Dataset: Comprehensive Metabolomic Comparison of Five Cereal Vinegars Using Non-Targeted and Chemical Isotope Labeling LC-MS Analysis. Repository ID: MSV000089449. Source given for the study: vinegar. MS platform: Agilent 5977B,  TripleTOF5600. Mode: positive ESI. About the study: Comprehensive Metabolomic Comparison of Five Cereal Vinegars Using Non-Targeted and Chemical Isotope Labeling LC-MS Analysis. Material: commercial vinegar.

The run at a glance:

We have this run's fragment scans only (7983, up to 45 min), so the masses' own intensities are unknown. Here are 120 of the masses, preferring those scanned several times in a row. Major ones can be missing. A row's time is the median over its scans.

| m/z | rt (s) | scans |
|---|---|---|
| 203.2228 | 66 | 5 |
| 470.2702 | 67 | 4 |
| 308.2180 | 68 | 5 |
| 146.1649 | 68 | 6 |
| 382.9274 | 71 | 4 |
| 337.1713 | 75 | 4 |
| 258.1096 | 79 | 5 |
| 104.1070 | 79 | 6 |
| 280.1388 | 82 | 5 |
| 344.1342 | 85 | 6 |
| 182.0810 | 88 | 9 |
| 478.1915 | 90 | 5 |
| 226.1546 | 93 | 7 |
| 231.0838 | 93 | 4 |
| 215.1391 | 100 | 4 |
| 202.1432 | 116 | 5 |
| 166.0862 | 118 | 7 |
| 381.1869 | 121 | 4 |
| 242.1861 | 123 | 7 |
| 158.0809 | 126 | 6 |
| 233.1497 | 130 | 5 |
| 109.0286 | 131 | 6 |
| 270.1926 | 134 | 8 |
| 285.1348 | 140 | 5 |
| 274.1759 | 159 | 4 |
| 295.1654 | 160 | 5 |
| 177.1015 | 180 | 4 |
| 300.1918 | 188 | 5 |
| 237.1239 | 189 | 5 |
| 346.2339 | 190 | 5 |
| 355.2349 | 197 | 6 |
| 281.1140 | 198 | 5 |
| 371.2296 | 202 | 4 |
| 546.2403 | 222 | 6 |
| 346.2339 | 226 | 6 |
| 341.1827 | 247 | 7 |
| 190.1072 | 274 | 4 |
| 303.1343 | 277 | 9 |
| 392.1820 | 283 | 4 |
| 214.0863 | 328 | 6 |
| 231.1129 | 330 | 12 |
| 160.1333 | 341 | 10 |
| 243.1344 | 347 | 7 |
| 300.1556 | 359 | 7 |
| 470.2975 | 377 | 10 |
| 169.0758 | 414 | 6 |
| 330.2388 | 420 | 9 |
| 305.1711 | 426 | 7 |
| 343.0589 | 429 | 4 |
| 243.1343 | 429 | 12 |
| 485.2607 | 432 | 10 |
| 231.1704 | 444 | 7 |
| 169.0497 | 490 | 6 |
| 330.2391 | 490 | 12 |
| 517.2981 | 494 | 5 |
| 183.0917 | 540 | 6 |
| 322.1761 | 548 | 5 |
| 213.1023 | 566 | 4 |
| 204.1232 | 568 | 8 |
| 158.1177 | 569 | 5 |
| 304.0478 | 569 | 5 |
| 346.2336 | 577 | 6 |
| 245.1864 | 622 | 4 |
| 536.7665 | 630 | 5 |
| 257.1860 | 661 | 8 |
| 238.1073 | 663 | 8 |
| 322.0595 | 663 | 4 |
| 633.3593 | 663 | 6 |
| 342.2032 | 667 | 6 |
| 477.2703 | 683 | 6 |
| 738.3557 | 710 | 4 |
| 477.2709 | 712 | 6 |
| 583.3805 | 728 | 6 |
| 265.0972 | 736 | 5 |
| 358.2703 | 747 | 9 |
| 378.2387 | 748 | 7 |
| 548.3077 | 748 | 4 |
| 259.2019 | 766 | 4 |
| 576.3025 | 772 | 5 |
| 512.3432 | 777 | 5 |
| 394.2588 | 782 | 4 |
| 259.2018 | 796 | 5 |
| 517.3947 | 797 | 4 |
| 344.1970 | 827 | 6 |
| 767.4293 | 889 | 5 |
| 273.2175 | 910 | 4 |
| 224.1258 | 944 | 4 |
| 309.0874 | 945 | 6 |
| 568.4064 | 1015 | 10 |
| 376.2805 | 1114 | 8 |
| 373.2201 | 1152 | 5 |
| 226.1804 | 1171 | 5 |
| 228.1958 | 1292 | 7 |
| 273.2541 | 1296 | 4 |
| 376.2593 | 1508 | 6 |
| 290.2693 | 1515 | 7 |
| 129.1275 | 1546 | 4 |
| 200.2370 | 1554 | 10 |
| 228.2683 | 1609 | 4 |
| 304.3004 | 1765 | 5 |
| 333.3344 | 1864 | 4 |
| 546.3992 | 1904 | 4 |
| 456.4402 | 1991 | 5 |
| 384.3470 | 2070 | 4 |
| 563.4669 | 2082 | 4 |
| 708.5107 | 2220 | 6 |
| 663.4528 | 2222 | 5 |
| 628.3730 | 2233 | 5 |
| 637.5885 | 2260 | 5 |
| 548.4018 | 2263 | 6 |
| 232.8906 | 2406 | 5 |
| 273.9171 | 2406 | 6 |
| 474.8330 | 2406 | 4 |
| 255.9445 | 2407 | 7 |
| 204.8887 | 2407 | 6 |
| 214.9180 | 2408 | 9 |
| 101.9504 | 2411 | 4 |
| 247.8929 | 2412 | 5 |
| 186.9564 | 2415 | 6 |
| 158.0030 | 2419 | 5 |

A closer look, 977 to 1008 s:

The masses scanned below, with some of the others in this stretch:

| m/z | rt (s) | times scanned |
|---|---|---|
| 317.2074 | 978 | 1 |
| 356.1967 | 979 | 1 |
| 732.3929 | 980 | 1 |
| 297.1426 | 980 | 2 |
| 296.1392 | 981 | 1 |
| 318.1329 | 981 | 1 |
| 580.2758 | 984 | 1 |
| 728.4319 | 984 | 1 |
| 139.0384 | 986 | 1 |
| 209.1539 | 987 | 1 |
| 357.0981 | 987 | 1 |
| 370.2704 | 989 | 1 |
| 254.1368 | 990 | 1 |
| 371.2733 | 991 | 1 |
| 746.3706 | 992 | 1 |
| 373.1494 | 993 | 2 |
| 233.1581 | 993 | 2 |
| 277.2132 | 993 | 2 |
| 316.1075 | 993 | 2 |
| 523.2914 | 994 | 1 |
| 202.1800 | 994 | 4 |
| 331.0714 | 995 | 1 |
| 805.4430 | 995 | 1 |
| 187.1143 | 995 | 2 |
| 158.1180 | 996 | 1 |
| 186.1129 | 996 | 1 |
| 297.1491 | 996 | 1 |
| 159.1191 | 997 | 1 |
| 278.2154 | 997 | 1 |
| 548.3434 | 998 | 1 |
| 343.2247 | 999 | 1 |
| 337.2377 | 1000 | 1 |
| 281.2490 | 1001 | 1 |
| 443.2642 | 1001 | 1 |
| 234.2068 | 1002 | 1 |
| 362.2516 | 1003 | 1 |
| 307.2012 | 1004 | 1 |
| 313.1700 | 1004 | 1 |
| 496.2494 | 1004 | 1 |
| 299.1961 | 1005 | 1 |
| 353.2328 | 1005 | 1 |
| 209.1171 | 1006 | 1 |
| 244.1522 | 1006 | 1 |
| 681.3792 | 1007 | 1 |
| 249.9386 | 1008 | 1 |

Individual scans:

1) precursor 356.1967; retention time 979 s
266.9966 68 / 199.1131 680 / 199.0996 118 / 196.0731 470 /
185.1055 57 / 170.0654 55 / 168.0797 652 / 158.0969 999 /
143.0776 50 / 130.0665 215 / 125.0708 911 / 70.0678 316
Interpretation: Formula candidates: C20H26N3O3+, score 0.82. The first would be C20H25N3O3 as [M+H]+. If C20H26N3O3+: assigned product ions: 199.1131 C14H15O+, 158.0969 C11H12N+, 125.0708 C6H9N2O+.

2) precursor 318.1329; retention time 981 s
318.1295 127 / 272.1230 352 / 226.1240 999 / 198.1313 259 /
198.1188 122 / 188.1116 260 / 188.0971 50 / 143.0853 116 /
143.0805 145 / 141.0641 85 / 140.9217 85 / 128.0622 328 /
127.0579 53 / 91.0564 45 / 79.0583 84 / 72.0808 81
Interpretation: Likely formula C17H19NO5 ([M+H]+, ion C17H20NO5+). A better scan would help confirm this. Estimated probability 0.79.

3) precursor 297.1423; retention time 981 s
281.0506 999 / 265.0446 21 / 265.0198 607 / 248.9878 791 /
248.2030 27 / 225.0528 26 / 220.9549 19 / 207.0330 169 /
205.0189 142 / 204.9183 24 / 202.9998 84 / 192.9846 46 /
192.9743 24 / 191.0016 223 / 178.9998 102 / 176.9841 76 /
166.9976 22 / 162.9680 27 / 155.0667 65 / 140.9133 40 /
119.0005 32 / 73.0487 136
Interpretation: Reads as siloxane background ion. Estimated probability 0.95.

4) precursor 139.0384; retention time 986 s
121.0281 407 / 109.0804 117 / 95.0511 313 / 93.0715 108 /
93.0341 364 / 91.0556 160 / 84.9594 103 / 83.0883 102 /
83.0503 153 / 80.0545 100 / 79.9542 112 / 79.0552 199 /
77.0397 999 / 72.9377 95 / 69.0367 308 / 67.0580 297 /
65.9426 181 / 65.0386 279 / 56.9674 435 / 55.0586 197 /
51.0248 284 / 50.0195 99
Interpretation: Precursor loses H2O to 121.0281, CH2O2 to 93.0341, C2H2O3 to 65.0386. Fragments: 121.0281 C7H5O2+, 93.0341 C6H5O+, 83.0503 C5H7O+, 77.0397 C6H5+, 65.0386 C5H5+. Composition C7H7O3+; not identified further.

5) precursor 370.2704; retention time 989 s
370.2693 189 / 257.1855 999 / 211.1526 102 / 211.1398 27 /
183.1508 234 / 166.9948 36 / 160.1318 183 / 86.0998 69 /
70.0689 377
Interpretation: Peaks explained: 257.1855 C13H25N2O3+, 183.1508 C10H19N2O+. Likely formula C19H35N3O4 ([M+H]+, ion C19H36N3O4+). Estimated probability 0.99. Likely class: Carboxylic acids and derivatives.

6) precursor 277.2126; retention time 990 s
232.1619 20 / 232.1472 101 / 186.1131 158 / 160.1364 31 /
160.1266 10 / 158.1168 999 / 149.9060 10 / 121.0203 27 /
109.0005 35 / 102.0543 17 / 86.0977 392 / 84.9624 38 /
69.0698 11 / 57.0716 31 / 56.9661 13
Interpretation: Fragments with one fitting formula: 86.0977 C5H12N+. Formula candidates: C13H29N2O4+, score 0.22.

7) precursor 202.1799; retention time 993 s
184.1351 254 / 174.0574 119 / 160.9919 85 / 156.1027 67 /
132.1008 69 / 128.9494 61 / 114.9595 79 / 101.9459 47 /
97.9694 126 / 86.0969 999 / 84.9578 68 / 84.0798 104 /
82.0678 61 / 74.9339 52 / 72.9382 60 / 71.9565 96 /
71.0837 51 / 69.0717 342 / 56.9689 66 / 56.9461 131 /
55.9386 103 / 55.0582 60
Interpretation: Assigned product ions: 86.0969 C5H12N+, 84.0798 C5H10N+. Likely formula C11H23NO2 ([M+H]+, ion C11H24NO2+). Estimated probability 0.84. Likely class: Carboxylic acids and derivatives.

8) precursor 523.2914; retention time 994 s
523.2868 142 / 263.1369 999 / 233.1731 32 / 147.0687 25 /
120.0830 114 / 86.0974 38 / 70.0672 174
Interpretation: Composition C29H39N4O5+; not identified further. Estimated probability 0.99.

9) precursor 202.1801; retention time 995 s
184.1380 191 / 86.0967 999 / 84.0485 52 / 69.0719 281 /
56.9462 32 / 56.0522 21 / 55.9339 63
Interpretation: Likely formula C11H23NO2 ([M+H]+, ion C11H24NO2+). Estimated probability 0.95. Likely class: Carboxylic acids and derivatives.

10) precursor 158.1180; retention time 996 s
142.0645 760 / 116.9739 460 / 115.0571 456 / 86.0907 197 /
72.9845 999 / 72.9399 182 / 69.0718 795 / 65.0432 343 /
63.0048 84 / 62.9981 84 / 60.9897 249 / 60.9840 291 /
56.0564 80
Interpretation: Tentative composition C8H16NO2+. Some main peaks are unassigned, so the spectrum may be mixed.

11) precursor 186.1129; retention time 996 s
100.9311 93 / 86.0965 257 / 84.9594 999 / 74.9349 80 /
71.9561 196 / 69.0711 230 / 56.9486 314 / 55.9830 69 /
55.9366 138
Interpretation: Peaks explained: 86.0965 C5H12N+, 69.0711 C5H9+. Tentative composition C9H16NO3+. Some main peaks are unassigned, so the spectrum may be mixed.

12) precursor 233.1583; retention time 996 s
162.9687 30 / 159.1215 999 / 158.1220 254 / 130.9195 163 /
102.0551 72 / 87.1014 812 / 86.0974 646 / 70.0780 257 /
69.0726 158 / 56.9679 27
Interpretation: Precursor loses C6H10O4 to 87.1014. Tentative composition C11H22NO4+. The selected precursor is its M+1 isotope peak.

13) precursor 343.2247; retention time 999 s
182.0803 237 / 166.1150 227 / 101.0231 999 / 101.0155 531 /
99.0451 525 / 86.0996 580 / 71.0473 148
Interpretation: Likely formula C17H30N2O5 ([M+H]+, ion C17H31N2O5+). Estimated probability 0.79. Likely class: Carboxylic acids and derivatives. A better scan would help confirm this.

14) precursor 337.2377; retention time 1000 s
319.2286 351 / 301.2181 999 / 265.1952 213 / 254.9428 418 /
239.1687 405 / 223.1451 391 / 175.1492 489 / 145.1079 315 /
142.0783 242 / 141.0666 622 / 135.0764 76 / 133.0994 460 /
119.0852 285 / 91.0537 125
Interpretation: Precursor loses H2O to 319.2286, 2 H2O to 301.2181. Peaks explained: 319.2286 C20H31O3+, 301.2181 C20H29O2+, 265.1952 C20H25+, 175.1492 C13H19+, 119.0852 C9H11+, 91.0537 C7H7+. Likely formula C20H32O4 ([M+H]+, ion C20H33O4+). Estimated probability 0.87.
Candidates for C20H32O4 [M+H]+, with the chance of each: Prostaglandin A1, CCCCCC(O)C=CC1C=CC(=O)C1CCCCCCC(=O)O: 21%; something else: 79%

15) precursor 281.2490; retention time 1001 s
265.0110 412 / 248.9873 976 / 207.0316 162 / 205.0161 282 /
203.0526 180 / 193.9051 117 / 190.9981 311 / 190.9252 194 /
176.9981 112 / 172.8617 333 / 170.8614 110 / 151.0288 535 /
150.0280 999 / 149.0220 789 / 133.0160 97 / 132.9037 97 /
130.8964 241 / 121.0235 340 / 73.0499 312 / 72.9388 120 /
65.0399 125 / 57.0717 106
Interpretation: Tentative composition C18H33O2+. This spectrum alone may not be enough to confirm it. Some main peaks are unassigned, so the spectrum may be mixed.

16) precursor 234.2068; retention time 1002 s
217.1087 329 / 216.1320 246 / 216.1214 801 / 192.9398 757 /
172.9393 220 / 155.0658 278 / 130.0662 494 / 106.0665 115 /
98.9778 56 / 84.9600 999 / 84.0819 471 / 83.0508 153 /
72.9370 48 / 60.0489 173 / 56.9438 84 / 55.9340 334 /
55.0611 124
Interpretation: No confident match or formula.

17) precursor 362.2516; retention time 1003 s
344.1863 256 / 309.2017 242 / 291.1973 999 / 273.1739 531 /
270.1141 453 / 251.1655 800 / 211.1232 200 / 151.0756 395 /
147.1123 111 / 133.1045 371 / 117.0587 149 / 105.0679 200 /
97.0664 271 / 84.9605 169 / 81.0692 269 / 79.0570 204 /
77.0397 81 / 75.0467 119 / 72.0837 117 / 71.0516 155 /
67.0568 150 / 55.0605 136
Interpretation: Fragments with one fitting formula: 147.1123 C6H15N2O2+, 77.0397 C6H5+. Formula candidates: C18H36NO6+, score 0.16.

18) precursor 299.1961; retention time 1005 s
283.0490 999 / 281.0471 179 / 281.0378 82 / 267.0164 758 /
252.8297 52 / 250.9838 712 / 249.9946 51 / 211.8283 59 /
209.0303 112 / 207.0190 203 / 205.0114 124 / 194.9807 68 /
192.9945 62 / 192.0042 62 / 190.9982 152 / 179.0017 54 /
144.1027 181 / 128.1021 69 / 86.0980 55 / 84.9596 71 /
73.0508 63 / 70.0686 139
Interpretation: Composition C15H27N2O4+; not identified further. A better scan would help confirm this. Some main peaks are unassigned, so the spectrum may be mixed.

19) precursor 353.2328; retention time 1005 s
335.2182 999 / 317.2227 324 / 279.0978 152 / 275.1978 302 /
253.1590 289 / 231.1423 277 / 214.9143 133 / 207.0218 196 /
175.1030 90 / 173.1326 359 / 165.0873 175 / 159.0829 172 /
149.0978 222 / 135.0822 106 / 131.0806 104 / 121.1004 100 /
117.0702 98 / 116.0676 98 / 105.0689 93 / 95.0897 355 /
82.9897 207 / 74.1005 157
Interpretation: Fragments with one fitting formula: 173.1326 C13H17+, 131.0806 C5H11N2O2+, 117.0702 C9H9+.

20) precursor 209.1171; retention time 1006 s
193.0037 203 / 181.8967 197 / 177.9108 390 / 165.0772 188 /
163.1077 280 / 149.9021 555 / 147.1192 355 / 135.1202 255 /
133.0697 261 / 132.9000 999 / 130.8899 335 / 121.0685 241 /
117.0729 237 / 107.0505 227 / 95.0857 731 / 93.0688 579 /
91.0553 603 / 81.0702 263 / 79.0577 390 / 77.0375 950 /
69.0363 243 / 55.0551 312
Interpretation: Fragments: 95.0857 C7H11+, 91.0553 C7H7+, 77.0375 C6H5+, 55.0551 C4H7+. Likely formula C12H16O3 ([M+H]+, ion C12H17O3+). Some main peaks are unassigned, so the spectrum may be mixed.

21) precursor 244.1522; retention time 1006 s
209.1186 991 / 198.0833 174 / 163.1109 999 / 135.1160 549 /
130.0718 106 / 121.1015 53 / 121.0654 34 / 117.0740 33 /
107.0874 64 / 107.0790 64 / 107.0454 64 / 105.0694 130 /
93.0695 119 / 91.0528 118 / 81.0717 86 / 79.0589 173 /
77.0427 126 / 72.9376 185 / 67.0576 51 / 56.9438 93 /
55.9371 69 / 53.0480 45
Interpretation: Fragments with one fitting formula: 93.0695 C7H9+.

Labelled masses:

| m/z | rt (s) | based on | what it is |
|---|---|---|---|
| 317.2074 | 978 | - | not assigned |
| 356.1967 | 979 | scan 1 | not assigned |
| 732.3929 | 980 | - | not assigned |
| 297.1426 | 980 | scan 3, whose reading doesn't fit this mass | not assigned |
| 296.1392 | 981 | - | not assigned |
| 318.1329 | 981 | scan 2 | probably C17H19NO5 [M+H]+ |
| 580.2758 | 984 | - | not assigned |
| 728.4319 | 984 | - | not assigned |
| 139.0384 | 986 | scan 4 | probably C7H7O3+ |
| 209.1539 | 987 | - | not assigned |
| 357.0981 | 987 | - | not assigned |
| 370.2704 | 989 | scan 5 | probably C19H35N3O4 [M+H]+ |
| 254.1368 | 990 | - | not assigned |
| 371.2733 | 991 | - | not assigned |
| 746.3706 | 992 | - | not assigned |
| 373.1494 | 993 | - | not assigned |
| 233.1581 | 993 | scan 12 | perhaps an isotope peak of C11H22NO4+ |
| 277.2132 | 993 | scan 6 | not assigned |
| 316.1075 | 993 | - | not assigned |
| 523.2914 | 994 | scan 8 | C29H39N4O5+ |
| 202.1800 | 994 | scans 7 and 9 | probably C11H23NO2 [M+H]+ |
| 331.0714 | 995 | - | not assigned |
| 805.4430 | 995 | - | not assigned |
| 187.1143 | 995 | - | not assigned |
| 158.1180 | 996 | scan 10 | tentatively C8H16NO2+ (the spectrum may be mixed) |
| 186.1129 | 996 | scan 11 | tentatively C9H16NO3+ (the spectrum may be mixed) |
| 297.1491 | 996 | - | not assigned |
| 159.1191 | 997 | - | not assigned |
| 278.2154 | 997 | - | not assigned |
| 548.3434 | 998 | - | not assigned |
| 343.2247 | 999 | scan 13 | probably C17H30N2O5 [M+H]+ |
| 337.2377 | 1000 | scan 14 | probably C20H32O4 [M+H]+ |
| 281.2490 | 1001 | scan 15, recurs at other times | tentatively C18H33O2+ (the spectrum may be mixed) (perhaps background, or a peak's tail) |
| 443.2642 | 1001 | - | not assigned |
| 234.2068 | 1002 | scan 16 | not assigned |
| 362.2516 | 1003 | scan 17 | not assigned |
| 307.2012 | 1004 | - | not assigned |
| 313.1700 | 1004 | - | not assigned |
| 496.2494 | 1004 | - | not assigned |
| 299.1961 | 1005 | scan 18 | probably C15H27N2O4+ (the spectrum may be mixed) |
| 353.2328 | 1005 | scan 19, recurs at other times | not assigned (perhaps background, or a peak's tail) |
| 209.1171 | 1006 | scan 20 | probably C12H16O3 [M+H]+ (the spectrum may be mixed) |
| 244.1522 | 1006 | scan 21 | not assigned |
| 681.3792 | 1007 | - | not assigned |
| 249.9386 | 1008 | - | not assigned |